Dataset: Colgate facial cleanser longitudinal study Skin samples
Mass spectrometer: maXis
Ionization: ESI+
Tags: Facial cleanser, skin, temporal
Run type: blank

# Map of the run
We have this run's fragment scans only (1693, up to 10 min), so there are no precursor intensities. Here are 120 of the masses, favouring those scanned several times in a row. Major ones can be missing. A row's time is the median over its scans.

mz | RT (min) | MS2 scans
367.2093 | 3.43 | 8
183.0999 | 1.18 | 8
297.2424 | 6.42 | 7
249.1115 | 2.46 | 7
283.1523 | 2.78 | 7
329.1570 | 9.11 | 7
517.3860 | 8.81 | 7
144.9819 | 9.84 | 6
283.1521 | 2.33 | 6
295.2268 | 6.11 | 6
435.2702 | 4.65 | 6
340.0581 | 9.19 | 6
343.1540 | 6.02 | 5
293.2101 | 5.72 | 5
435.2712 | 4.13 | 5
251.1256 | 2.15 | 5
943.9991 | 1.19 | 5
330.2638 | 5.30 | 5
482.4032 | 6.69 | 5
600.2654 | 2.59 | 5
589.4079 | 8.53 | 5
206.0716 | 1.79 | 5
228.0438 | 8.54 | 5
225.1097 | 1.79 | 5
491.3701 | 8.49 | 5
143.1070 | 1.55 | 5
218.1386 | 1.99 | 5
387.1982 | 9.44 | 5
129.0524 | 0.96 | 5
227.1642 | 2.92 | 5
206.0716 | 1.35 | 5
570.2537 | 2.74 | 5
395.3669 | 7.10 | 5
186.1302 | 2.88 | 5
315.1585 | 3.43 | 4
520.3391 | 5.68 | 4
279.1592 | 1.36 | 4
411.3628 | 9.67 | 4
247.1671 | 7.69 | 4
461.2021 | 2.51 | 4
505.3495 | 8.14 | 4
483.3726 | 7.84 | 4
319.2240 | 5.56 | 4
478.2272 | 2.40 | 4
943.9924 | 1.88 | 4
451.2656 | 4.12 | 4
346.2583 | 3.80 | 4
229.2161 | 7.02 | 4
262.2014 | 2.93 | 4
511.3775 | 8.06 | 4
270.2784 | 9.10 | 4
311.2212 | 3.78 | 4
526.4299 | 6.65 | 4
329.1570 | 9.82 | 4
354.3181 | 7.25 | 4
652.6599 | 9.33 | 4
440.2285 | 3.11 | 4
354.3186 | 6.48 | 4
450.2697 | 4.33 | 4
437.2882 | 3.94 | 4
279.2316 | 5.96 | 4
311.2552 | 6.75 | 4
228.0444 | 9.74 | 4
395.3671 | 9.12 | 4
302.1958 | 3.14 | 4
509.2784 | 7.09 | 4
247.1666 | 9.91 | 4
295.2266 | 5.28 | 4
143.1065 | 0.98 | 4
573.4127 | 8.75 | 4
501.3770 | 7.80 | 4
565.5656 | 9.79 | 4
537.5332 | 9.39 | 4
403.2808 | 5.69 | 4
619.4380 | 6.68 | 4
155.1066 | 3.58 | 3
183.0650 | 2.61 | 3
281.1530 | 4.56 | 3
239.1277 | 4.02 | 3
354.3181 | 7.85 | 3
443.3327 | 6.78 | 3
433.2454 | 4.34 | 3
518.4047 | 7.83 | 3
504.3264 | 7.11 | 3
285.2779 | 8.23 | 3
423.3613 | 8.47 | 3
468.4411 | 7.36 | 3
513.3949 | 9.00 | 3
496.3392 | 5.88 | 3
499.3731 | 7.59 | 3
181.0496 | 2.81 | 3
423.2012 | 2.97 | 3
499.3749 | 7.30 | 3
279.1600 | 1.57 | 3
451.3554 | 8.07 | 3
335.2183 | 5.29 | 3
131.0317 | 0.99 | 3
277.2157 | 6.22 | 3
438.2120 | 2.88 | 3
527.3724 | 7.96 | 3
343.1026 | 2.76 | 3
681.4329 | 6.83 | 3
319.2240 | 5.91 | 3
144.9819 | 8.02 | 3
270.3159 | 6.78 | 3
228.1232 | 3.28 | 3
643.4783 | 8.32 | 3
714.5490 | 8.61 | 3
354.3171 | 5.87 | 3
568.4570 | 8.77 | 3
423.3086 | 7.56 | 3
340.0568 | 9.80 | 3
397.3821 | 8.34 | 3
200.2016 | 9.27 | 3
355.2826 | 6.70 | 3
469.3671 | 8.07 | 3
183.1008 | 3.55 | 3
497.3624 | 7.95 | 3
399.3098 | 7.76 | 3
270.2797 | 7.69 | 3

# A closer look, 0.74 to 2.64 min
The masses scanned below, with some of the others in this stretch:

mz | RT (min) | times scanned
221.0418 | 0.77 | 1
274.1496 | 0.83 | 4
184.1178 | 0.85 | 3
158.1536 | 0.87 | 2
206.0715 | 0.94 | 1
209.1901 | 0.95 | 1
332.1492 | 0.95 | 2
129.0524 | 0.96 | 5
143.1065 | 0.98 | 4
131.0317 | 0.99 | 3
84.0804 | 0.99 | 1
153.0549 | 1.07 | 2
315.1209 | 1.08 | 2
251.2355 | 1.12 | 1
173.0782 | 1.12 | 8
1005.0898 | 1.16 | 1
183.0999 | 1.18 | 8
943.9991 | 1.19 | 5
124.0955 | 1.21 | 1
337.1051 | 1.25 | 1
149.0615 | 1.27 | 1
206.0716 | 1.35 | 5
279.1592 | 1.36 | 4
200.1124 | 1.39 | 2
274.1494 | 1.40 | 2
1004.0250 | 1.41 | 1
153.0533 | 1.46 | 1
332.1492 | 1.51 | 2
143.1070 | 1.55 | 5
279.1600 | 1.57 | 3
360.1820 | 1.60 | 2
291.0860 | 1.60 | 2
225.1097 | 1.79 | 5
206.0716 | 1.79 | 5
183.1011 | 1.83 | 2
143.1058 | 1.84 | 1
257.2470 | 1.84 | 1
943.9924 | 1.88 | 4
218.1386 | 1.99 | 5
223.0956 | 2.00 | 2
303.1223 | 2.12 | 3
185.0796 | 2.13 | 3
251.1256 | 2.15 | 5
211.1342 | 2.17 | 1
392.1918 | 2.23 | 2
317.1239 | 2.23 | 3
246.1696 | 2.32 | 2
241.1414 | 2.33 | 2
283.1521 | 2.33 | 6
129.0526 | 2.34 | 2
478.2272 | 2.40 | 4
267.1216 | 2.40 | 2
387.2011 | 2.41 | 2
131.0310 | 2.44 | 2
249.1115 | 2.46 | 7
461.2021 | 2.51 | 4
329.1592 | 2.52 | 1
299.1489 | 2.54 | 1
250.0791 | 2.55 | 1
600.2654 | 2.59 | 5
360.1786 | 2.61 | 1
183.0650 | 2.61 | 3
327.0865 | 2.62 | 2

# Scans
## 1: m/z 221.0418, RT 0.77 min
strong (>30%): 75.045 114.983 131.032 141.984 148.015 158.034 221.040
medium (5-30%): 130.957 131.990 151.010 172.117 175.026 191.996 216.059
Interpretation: Best ion formula, uncertain: C6H14KO6+. Another ion of the same compound would help confirm this. Some main peaks are unassigned, so the spectrum may be mixed.

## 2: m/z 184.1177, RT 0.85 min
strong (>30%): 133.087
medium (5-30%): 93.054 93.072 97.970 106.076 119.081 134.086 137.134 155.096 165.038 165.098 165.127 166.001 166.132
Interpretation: Mass differences fit C3H9NO2 to 93.054. Small ions: 119.081 C4H11N2O2+, 93.054 C3H9O3+. No formula scored well. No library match.

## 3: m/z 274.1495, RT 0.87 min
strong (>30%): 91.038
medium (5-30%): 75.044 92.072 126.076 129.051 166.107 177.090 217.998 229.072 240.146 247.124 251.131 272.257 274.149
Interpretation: Small ions: 75.044 C3H7O2+. No formula scored well. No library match.

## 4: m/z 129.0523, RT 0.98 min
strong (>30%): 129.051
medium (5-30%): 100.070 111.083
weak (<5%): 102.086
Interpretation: Best ion formula, uncertain: C4H10NaO3+. Another ion of the same compound would help confirm this.

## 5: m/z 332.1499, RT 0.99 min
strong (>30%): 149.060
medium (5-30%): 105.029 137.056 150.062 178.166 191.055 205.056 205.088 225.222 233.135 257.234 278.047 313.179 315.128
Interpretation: Best ion formula, uncertain: C18H22NO5+. Confidence 0.77.
Peak assignments:
149.060 = C9H9O2+
Structure candidates for C18H18O5 [M+NH4]+, most likely first:
Diethylene glycol dibenzoate, O=C(OCCOCCOC(=O)c1ccccc1)c1ccccc1, p=25%
something else, p=75%

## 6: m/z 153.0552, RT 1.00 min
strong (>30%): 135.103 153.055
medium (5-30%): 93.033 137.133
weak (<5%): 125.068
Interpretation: The ion is C8H9O3+. This scan alone may not settle the call.

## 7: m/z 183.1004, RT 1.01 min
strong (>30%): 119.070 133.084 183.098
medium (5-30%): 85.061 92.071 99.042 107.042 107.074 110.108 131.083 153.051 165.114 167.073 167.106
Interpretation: Small ions: 119.070 C5H11O3+. No formula scored well. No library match.

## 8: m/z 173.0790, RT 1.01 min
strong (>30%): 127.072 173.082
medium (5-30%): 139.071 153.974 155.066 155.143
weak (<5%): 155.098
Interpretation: Candidate ion formulas, none certain: C6H14NaO4+ 0.11. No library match.

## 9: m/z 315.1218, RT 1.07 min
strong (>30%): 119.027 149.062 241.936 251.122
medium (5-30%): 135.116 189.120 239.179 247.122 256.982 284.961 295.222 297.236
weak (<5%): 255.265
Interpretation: Best ion formula, uncertain: C18H19O5+. This scan alone may not settle the call. Some main peaks are unassigned, so the spectrum may be mixed.

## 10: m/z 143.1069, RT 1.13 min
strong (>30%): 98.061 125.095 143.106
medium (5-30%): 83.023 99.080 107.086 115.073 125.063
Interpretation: Likely formula C8H14O2 ([M+H]+, ion C8H15O2+). Confidence 0.95.
Peak assignments:
99.080 = C6H11O+
107.086 = C8H11+
125.095 = C8H13O+
143.106 = C8H15O2+ precursor
Structure candidates for C8H14O2 [M+H]+, most likely first:
gamma-Octanolactone, CCCCC1CCC(=O)O1, p=26%
3a-methyl-2,3,5,6,7,7a-hexahydrofuro[3,2-b]pyran, CC12CCOC1CCCO2, p=5%
5,7-dimethyl-6,8-dioxabicyclo[3.2.1]octane, CC1OC2(C)CCCC1O2, p=4%
something else, p=65%

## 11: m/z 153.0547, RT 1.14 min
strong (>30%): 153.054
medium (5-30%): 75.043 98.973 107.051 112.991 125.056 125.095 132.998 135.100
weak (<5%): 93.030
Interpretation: Likely formula C8H8O3 ([M+H]+, ion C8H9O3+).

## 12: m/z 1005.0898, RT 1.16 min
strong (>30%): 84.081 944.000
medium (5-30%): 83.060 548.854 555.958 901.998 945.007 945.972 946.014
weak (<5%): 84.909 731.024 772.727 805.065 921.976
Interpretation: Small ions: 84.081 C5H10N+, 83.060 C4H7N2+. No formula scored well. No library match.

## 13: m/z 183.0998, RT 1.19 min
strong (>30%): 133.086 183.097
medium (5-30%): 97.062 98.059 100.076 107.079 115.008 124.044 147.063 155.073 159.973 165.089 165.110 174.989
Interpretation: Mass differences fit H2O to 165.089. No formula scored well. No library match.

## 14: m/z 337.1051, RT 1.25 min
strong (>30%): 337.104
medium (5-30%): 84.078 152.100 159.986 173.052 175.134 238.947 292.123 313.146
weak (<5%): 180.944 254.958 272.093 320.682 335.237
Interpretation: Best ion formula, uncertain: C18H18NaO5+. Another ion of the same compound would help confirm this.

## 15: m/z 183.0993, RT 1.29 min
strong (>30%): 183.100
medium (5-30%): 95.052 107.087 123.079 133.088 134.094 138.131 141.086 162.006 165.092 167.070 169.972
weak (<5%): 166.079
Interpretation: Best ion formula, uncertain: C6H11N6O+. This scan alone may not settle the call.

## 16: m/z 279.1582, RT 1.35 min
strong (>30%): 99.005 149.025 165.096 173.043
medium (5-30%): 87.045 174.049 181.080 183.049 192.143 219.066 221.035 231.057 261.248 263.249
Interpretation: The ion is C16H23O4+. This scan alone may not settle the call. Some main peaks are unassigned, so the spectrum may be mixed.

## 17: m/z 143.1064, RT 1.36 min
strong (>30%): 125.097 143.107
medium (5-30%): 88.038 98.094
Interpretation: Likely formula C8H14O2 ([M+H]+, ion C8H15O2+). Confidence 0.90.
Peak assignments:
125.097 = C8H13O+
143.107 = C8H15O2+ precursor
Structure candidates for C8H14O2 [M+H]+, most likely first:
gamma-Octanolactone, CCCCC1CCC(=O)O1, p=26%
something else, p=74%

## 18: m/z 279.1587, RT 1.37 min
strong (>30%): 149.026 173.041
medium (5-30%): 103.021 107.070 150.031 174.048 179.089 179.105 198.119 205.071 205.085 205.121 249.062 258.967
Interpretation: The ion is C16H23O4+. This scan alone may not settle the call. Some main peaks are unassigned, so the spectrum may be mixed.

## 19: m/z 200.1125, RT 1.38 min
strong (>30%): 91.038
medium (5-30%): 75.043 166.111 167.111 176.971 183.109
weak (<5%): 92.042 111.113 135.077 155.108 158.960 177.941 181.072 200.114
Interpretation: Likely formula C6H14O6 ([M+NH4]+, ion C6H18NO6+). This scan alone may not settle the call. Confidence 0.88.
Peak assignments:
75.043 = C3H7O2+
91.038 = C3H7O3+
200.114 = C6H18NO6+ precursor
Structure candidates for C6H14O6 [M+NH4]+, most likely first:
2-hydroperoxy-2-(2-hydroperoxypropan-2-ylperoxy)propane, CC(C)(OO)OOC(C)(C)OO, p=10%
1-hydroperoxy-1-(1-hydroperoxypropylperoxy)propane, CCC(OO)OOC(CC)OO, p=9%
dimethoxymethylperoxy(dimethoxy)methane, COC(OC)OOC(OC)OC, p=6%
OOCCCOOCCCOO (in silico), p=3%
something else, p=72%

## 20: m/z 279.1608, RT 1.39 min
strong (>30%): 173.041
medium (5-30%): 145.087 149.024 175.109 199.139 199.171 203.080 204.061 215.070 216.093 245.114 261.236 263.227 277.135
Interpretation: Best ion formula, uncertain: C16H23O4+. This scan alone may not settle the call. Some main peaks are unassigned, so the spectrum may be mixed.

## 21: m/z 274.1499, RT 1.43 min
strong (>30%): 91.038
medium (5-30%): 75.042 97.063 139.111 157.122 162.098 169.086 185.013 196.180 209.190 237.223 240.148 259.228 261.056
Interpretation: No formula scored well. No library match.

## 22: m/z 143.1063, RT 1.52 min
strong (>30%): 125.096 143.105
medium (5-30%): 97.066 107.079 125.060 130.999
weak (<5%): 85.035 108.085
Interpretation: Mass differences fit H2O to 125.096, C2H6O to 97.066. Candidate ion formulas, none certain: C8H15O2+ 0.93. If right, neutral C8H14O2, [M+H]+. Assuming C8H15O2+: fragment formulas: 125.096 C8H13O+, 97.066 C6H9O+. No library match.

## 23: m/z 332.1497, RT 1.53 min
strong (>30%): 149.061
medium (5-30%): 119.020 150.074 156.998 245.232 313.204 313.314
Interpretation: Likely formula C18H18O5 ([M+NH4]+, ion C18H22NO5+). This scan alone may not settle the call. Confidence 0.71.
Peak assignments:
149.061 = C9H9O2+
Structure candidates for C18H18O5 [M+NH4]+, most likely first:
Diethylene glycol dibenzoate, O=C(OCCOCCOC(=O)c1ccccc1)c1ccccc1, p=32%
something else, p=68%

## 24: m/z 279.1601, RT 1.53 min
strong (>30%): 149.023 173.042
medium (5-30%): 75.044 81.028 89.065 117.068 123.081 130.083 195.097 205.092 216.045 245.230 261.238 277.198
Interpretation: The ion is C16H23O4+. This scan alone may not settle the call. Some main peaks are unassigned, so the spectrum may be mixed.

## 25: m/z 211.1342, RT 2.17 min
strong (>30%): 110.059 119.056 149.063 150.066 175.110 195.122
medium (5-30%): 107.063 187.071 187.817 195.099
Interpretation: Best ion formula, uncertain: C12H19O3+. This scan alone may not settle the call. Some main peaks are unassigned, so the spectrum may be mixed.

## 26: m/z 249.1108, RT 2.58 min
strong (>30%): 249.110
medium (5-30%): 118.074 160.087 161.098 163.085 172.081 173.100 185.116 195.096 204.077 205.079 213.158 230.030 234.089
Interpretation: The ion is C14H17O4+. This scan alone may not settle the call.

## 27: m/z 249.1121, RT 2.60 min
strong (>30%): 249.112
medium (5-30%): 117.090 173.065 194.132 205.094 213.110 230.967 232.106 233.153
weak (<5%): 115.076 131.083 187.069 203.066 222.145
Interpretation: The ion is C14H17O4+. This scan alone may not settle the call.

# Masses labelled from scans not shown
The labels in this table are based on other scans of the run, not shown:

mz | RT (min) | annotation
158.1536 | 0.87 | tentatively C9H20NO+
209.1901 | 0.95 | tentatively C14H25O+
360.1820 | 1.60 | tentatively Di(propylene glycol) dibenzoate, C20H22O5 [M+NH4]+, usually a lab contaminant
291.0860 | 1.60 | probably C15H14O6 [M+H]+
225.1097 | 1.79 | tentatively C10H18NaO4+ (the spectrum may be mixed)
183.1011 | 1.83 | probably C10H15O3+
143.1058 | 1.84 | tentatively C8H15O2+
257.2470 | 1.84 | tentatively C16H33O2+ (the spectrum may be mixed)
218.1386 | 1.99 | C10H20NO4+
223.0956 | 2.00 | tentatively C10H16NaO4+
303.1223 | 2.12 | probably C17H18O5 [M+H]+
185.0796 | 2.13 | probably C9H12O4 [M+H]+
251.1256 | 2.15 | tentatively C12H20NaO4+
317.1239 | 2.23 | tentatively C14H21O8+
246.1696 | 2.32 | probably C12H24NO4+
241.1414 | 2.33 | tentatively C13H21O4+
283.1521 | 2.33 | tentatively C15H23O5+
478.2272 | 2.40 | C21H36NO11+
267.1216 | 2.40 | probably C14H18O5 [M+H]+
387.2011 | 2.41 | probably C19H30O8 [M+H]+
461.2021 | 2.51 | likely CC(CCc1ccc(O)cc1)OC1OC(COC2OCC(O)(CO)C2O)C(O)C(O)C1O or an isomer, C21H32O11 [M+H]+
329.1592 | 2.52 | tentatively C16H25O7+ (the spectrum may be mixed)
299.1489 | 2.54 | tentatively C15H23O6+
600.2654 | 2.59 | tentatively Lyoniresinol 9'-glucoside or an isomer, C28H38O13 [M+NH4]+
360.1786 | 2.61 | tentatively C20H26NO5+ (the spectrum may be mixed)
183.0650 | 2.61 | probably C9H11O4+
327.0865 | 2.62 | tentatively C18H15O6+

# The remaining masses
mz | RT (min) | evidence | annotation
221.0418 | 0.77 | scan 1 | tentatively C6H14KO6+ (the spectrum may be mixed)
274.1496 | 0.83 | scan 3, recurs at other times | unknown (perhaps background, or a peak's tail)
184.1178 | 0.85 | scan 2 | unknown
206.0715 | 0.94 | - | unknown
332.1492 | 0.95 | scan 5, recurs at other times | tentatively C18H22NO5+ (perhaps background, or a peak's tail)
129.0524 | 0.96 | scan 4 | tentatively C4H10NaO3+
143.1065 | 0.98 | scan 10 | probably C8H14O2 [M+H]+
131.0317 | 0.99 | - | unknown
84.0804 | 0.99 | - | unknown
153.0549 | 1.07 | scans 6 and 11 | probably C8H8O3 [M+H]+
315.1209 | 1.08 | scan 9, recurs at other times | tentatively C18H19O5+ (the spectrum may be mixed) (perhaps background, or a peak's tail)
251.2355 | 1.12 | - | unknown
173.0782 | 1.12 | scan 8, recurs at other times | unknown (perhaps background, or a peak's tail)
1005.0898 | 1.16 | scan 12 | unknown
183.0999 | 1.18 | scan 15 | tentatively C6H11N6O+
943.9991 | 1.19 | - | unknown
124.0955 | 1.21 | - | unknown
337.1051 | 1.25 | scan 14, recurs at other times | tentatively C18H18NaO5+ (perhaps background, or a peak's tail)
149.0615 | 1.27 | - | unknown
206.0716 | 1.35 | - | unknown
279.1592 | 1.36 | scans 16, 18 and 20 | probably C16H23O4+ (the spectrum may be mixed)
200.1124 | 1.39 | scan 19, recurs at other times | probably C6H14O6 [M+NH4]+ (perhaps background, or a peak's tail)
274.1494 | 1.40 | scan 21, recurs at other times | unknown (perhaps background, or a peak's tail)
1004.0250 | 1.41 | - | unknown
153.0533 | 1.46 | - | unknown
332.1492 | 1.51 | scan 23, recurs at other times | probably C18H18O5 [M+NH4]+ (perhaps background, or a peak's tail)
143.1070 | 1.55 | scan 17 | probably C8H14O2 [M+H]+
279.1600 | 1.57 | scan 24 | probably C16H23O4+ (the spectrum may be mixed)
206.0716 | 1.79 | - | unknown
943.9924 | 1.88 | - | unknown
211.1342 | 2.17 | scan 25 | tentatively C12H19O3+ (the spectrum may be mixed)
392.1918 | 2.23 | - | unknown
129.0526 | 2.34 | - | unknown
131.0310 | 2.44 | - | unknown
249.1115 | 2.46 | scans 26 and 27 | probably C14H17O4+
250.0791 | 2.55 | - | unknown